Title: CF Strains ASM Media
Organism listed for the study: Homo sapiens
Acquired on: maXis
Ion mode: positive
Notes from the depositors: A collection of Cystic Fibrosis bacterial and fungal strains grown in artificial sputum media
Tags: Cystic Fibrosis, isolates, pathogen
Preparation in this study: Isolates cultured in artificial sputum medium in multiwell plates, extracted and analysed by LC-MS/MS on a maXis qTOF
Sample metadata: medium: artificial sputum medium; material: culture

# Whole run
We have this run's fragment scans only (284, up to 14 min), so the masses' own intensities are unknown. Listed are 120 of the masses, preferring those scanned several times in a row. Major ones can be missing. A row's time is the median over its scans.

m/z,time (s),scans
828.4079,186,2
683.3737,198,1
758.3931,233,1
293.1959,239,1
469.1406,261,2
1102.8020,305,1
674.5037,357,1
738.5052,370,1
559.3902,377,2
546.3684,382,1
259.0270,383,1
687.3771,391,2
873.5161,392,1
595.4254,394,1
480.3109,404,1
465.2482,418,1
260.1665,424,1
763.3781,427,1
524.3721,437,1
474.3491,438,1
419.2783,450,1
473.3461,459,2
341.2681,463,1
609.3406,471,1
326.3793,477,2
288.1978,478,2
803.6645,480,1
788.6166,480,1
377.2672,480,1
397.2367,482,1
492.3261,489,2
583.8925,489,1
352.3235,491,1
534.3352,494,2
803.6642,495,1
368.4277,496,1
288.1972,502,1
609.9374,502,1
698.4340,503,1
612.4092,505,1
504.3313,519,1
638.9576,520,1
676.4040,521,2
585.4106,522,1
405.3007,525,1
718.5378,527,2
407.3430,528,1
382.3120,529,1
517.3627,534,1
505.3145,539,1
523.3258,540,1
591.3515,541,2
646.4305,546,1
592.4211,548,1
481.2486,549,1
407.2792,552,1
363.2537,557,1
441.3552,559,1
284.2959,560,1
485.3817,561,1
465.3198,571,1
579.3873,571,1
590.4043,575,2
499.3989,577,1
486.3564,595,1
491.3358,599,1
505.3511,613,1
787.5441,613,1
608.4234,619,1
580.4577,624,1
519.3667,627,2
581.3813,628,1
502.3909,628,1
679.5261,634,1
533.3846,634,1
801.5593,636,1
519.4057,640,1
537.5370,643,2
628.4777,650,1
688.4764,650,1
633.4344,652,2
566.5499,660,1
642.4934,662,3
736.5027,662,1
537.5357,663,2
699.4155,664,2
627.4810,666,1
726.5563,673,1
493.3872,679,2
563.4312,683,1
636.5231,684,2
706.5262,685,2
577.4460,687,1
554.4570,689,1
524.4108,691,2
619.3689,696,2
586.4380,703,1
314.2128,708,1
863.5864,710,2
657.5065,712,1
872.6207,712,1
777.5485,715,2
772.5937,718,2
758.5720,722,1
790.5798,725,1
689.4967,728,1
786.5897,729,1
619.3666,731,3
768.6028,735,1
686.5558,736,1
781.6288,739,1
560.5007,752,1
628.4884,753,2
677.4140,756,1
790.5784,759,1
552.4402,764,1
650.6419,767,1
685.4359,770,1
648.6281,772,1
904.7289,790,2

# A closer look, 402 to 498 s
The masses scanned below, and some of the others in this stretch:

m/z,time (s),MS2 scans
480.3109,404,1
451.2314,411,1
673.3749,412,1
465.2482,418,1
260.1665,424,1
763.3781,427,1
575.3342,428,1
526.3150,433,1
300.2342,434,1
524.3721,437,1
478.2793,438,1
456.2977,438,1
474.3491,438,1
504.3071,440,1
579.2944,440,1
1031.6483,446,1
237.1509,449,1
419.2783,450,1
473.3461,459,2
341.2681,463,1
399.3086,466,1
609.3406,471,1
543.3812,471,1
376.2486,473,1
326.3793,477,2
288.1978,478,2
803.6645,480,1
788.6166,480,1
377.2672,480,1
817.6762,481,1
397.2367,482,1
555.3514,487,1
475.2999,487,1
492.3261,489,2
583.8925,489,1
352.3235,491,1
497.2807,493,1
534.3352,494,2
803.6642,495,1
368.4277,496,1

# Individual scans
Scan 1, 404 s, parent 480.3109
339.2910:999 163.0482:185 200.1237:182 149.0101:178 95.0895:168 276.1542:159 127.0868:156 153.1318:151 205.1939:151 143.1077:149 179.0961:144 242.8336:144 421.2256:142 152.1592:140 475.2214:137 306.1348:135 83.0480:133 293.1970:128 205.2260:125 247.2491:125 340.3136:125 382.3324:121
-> Lipid: LPE 18:1 (C23H46NO7P, [M+H]+). Double-bond position and branching are not determined.
Peak formulas, by exact mass:
  382.3324: C23H44NO3+
  339.2910: C21H39O3+
  205.1939: C15H25+
  143.1077: C8H15O2+
  83.0480: C5H7O+

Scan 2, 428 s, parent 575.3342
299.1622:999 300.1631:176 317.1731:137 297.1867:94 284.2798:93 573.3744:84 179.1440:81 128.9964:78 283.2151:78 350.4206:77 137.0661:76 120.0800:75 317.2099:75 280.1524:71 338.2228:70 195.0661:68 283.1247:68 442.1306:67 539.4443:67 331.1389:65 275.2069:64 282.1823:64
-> Best ion formula, uncertain: C34H48NaO6+. Estimated probability 0.53.
Peak formulas, by exact mass:
  297.1867: C20H25O2+
  195.0661: C10H11O4+
  179.1440: C12H19O+

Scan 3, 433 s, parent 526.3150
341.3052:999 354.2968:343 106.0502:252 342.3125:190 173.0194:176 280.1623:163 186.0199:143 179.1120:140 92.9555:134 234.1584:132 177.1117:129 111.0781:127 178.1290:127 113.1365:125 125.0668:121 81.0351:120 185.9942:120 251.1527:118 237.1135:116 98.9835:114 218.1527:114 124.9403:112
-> Tentatively the lipid LPS 18:0 (C24H48NO9P, [M+H]+). Estimated probability 0.58.
Peak formulas, by exact mass:
  341.3052: C21H41O3+
  237.1135: C13H17O4+
  218.1527: C14H20NO+
  185.9942: C6H5NO4P+
  177.1117: C8H17O4+
  106.0502: C3H8NO3+
  98.9835: H4O4P+

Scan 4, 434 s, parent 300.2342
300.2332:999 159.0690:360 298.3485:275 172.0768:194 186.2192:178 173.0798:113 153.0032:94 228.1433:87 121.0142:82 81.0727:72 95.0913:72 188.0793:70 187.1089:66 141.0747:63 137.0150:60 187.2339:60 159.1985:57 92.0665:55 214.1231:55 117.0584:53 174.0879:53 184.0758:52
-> Ion formula C20H30NO+; adduct and structure open. This scan alone may not settle the call.

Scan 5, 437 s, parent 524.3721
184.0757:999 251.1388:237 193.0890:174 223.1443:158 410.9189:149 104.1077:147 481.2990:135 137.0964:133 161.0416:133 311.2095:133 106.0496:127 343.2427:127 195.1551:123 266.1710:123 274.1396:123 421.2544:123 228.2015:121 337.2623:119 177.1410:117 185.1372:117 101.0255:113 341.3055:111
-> Best ion formula, uncertain: C26H55NO7P+. Estimated probability 0.87.
Peak formulas, by exact mass:
  341.3055: C21H41O3+
  274.1396: C9H25NO6P+
  251.1388: C11H24O4P+
  223.1443: C10H24O3P+
  184.0757: C12H10NO+
  137.0964: C9H13O+
  106.0496: C3H8NO3+
  104.1077: C5H14NO+

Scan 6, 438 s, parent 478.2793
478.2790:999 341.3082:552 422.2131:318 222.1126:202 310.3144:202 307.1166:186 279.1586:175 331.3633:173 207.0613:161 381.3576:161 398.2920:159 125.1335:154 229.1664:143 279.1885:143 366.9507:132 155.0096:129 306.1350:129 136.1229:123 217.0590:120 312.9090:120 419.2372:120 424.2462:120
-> Mass differences fit 3 H2O to 424.2462. Small ions: 125.1335 C9H17+. Formula: undetermined. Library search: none.

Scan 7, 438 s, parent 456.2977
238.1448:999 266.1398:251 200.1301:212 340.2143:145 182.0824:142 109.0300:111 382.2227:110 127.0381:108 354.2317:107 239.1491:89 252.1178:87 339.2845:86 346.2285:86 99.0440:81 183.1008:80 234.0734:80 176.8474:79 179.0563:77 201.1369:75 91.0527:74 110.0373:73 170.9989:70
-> Best ion formula, uncertain: C24H42NO7+. This spectrum alone may not be enough to confirm it. Estimated probability 0.56.
Peak formulas, by exact mass:
  382.2227: C20H32NO6+
  340.2143: C18H30NO5+
  266.1398: C14H20NO4+
  238.1448: C13H20NO3+
  183.1008: C10H15O3+
  182.0824: C9H12NO3+
  179.0563: C6H11O6+
  127.0381: C6H7O3+
  99.0440: C5H7O2+

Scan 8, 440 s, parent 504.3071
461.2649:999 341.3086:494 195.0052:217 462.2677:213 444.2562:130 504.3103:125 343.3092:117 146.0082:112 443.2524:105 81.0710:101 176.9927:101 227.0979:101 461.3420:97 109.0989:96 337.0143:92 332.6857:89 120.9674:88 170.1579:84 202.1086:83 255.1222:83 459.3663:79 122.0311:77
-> Probably LPE 18:0, C23H48NO7P, as [M+Na]+. Estimated probability 0.82.
Peak formulas, by exact mass:
  504.3103: C23H48NNaO7P+ (precursor)
  461.2649: C21H43NaO7P+
  443.2524: C21H41NaO6P+
  202.1086: C9H16NO4+
  176.9927: C3H7NaO5P+
  120.9674: C2H2O4P+
  81.0710: C6H9+

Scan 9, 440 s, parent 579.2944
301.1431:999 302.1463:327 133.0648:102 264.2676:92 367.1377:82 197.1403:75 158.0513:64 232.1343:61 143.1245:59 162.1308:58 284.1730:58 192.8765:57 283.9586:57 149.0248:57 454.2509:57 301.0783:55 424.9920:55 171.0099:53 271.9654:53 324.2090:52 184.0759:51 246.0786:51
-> Best ion formula, uncertain: C32H44NaO8+. This scan alone may not settle the call. Estimated probability 0.69.
Peak formulas, by exact mass:
  133.0648: C9H9O+

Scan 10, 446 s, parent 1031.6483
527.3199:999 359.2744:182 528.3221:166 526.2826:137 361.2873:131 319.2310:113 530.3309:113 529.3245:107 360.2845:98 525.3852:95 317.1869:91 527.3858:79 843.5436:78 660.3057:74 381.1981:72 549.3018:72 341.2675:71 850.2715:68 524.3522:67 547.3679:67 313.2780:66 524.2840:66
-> Best ion formula, uncertain: C52H96NaO18+. This scan alone may not settle the call. Some main peaks are unassigned, so the spectrum may be mixed.

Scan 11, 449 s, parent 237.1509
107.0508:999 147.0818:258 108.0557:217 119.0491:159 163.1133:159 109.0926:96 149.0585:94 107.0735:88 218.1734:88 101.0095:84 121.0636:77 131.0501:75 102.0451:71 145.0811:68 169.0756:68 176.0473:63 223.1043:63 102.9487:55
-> Ion formula C14H21O3+; adduct and structure open. This scan alone may not settle the call. Some main peaks are unassigned, so the spectrum may be mixed.

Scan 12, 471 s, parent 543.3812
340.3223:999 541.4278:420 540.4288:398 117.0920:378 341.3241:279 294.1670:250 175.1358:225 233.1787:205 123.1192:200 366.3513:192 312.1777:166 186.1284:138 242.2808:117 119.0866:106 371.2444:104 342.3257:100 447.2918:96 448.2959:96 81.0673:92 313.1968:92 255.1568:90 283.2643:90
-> Small ions: 119.0866 C9H11+, 117.0920 C6H13O2+. Formula: undetermined. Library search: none.

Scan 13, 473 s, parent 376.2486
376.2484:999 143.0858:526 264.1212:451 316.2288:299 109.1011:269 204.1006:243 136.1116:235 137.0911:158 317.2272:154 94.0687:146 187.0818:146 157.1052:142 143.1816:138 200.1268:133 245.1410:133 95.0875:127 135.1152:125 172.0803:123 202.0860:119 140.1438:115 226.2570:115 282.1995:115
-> Best ion formula, uncertain: C22H34NO4+. Estimated probability 0.87.
Peak formulas, by exact mass:
  376.2484: C22H34NO4+ (precursor)
  316.2288: C20H30NO2+
  264.1212: C14H18NO4+
  204.1006: C12H14NO2+
  202.0860: C12H12NO2+
  200.1268: C10H18NO3+
  143.0858: C11H11+
  140.1438: C9H18N+
  136.1116: C9H14N+
  109.1011: C8H13+

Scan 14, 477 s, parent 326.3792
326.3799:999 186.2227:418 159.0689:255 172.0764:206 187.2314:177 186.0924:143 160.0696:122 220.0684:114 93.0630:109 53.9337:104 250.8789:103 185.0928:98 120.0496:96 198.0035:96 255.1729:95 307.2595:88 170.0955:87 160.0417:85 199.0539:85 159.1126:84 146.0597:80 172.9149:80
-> Best ion formula, uncertain: C22H48N+.

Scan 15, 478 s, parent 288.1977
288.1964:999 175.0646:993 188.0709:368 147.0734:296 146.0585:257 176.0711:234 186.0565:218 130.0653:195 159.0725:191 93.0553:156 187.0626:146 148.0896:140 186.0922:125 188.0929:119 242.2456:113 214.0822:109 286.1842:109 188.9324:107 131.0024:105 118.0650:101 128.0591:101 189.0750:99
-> Best ion formula, uncertain: C18H26NO2+. Some main peaks are unassigned, so the spectrum may be mixed.

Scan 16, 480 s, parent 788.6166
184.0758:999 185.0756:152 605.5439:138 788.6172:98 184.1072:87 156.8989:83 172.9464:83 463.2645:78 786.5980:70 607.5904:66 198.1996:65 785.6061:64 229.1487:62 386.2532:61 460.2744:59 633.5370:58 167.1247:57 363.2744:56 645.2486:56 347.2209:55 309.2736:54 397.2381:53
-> Probably PC 36:1, C44H86NO8P, as [M+H]+. Estimated probability 0.75.
Peak formulas, by exact mass:
  788.6172: C44H87NO8P+ (precursor)
  347.2209: C21H31O4+
  184.0758: C12H10NO+

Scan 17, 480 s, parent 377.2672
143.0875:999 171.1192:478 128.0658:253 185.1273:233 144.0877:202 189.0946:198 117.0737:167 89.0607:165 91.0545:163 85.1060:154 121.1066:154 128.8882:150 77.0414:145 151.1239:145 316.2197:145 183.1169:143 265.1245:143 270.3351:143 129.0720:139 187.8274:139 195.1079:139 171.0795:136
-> Best ion formula, uncertain: C23H37O4+. This scan alone may not settle the call. Some main peaks are unassigned, so the spectrum may be mixed.

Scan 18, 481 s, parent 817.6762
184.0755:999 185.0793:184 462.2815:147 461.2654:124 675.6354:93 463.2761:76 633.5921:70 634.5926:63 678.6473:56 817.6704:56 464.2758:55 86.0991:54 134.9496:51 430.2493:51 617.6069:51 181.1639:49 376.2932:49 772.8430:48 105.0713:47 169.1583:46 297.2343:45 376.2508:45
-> Best ion formula, uncertain: C46H94N2O7P+. Estimated probability 0.65.
Peak formulas, by exact mass:
  817.6704: C46H94N2O7P+ (precursor)
  464.2758: C22H43NO7P+
  184.0755: C12H10NO+
  169.1583: C11H21O+

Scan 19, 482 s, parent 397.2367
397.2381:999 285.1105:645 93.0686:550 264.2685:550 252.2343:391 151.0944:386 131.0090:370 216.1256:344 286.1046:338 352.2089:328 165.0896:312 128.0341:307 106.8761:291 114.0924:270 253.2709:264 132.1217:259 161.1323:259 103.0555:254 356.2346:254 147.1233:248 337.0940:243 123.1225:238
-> Small ions: 161.1323 C12H17+, 147.1233 C5H15N4O+, 128.0341 C5H6NO3+, 114.0924 C6H12NO+, 103.0555 C8H7+. Formula: undetermined. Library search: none.

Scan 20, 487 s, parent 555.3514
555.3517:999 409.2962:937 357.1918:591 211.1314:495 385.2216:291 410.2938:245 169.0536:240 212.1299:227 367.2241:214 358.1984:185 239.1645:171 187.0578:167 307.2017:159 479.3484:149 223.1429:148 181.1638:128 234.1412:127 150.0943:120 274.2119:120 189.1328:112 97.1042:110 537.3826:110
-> Tentatively CCCCCCCCCC(CC(=O)O)OC(=O)CC(CCCCCCC)OC1OC(C)C(O)C(O)C1O or a related isomer (C28H52O9, [M+Na]+). This scan alone may not settle the call. Estimated probability 0.51.
Peak formulas, by exact mass:
  555.3517: C28H52NaO9+ (precursor)
  409.2962: C24H41O5+
  357.1918: C18H29O7+
  239.1645: C14H23O3+
  187.0578: C6H12NaO5+
Possible structures for C28H52O9 [M+Na]+ (probability):
  CCCCCCCCCC(CC(=O)O)OC(=O)CC(CCCCCCC)OC1OC(C)C(O)C(O)C1O (36%)
  CCCCCCCCCC(CC(=O)OC(CCCCCCC)CC(=O)O)OC1OC(C)C(O)C(O)C1O (13%)
  not listed (51%)

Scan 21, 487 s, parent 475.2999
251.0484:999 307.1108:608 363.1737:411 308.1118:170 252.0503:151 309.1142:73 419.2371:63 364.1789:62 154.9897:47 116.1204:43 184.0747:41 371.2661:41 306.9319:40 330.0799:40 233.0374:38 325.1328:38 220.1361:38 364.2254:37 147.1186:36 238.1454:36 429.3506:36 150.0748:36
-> Best ion formula, uncertain: C28H44O4P+.

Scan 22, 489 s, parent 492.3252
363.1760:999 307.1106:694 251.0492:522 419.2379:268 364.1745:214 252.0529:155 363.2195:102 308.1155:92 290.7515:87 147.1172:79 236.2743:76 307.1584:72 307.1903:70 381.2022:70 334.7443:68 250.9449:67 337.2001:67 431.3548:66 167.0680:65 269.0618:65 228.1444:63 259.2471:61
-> Best ion formula, uncertain: C30H42N3O3+. This scan alone may not settle the call. Some main peaks are unassigned, so the spectrum may be mixed.

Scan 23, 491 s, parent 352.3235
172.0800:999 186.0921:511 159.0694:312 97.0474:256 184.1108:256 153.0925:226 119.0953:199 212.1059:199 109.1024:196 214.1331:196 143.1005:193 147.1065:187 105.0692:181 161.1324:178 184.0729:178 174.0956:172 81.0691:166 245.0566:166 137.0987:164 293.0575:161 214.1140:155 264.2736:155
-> Small ions: 109.1024 C8H13+. Formula: undetermined. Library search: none.

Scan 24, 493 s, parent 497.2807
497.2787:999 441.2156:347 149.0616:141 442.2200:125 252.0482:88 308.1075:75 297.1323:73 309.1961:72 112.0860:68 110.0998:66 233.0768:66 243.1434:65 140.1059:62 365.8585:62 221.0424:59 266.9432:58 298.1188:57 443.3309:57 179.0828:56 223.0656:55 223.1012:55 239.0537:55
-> Best ion formula, uncertain: C28H43NaO4P+. Another ion of the same compound would help confirm this.

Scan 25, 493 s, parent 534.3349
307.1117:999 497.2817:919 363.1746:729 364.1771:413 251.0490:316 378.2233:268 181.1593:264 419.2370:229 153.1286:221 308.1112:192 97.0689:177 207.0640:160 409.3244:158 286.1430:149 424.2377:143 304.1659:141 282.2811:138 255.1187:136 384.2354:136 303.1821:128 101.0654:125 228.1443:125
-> Ion formula C30H49NO5P+; adduct and structure open. This scan alone may not settle the call. Estimated probability 0.92.
Peak formulas, by exact mass:
  384.2354: C27H30NO+
  363.1746: C20H28O4P+
  307.1117: C16H20O4P+
  304.1659: C14H27NO4P+
  282.2811: C18H36NO+
  255.1187: C20H15+
  181.1593: C12H21O+
  153.1286: C10H17O+

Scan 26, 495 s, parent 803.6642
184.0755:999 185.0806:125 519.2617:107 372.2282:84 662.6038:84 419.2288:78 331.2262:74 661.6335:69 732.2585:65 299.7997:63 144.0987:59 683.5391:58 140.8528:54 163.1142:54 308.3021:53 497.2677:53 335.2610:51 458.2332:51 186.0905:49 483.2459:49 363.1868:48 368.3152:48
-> Best ion formula, uncertain: C45H92N2O7P+. Estimated probability 0.82.
Peak formulas, by exact mass:
  661.6335: C39H86N2O3P+
  419.2288: C19H36N2O6P+
  372.2282: C19H35NO4P+
  368.3152: C22H42NO3+
  331.2262: C21H31O3+
  184.0755: C12H10NO+

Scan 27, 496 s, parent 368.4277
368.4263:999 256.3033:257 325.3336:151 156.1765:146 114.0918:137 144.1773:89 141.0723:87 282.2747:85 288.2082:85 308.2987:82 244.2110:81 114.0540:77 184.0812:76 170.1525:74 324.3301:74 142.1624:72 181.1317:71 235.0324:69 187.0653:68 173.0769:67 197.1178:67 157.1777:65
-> Best ion formula, uncertain: C25H54N+.

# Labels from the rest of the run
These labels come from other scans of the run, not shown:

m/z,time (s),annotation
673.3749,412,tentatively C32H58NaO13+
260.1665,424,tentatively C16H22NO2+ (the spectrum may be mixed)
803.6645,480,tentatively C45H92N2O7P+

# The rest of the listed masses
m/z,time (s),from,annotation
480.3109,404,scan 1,"LPE 18:1, C23H46NO7P [M+H]+"
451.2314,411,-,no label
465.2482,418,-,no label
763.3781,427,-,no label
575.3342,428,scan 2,tentatively C34H48NaO6+
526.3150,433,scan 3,"tentatively LPS 18:0, C24H48NO9P [M+H]+"
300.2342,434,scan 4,probably C20H30NO+
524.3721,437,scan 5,tentatively C26H55NO7P+
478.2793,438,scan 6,no label
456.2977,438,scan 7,tentatively C24H42NO7+
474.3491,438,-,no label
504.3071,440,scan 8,"likely LPE 18:0, C23H48NO7P [M+Na]+"
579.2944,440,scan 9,tentatively C32H44NaO8+
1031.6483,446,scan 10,tentatively C52H96NaO18+ (the spectrum may be mixed)
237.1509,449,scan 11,probably C14H21O3+ (the spectrum may be mixed)
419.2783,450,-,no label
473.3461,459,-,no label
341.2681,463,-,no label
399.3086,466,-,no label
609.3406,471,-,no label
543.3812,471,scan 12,no label
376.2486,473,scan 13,tentatively C22H34NO4+
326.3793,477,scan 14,tentatively C22H48N+
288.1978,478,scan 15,tentatively C18H26NO2+ (the spectrum may be mixed)
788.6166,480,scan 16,"likely PC 36:1, C44H86NO8P [M+H]+"
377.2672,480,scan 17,tentatively C23H37O4+ (the spectrum may be mixed)
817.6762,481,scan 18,tentatively C46H94N2O7P+
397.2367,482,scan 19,no label
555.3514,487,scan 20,"tentatively CCCCCCCCCC(CC(=O)O)OC(=O)CC(CCCCCCC)OC1OC(C)C(O)C(O)C1O or an isomer, C28H52O9 [M+Na]+"
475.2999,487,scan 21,tentatively C28H44O4P+
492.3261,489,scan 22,tentatively C30H42N3O3+ (the spectrum may be mixed)
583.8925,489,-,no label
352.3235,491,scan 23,no label
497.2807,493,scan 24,tentatively C28H43NaO4P+
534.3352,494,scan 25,probably C30H49NO5P+
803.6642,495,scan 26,tentatively C45H92N2O7P+
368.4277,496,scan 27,tentatively C25H54N+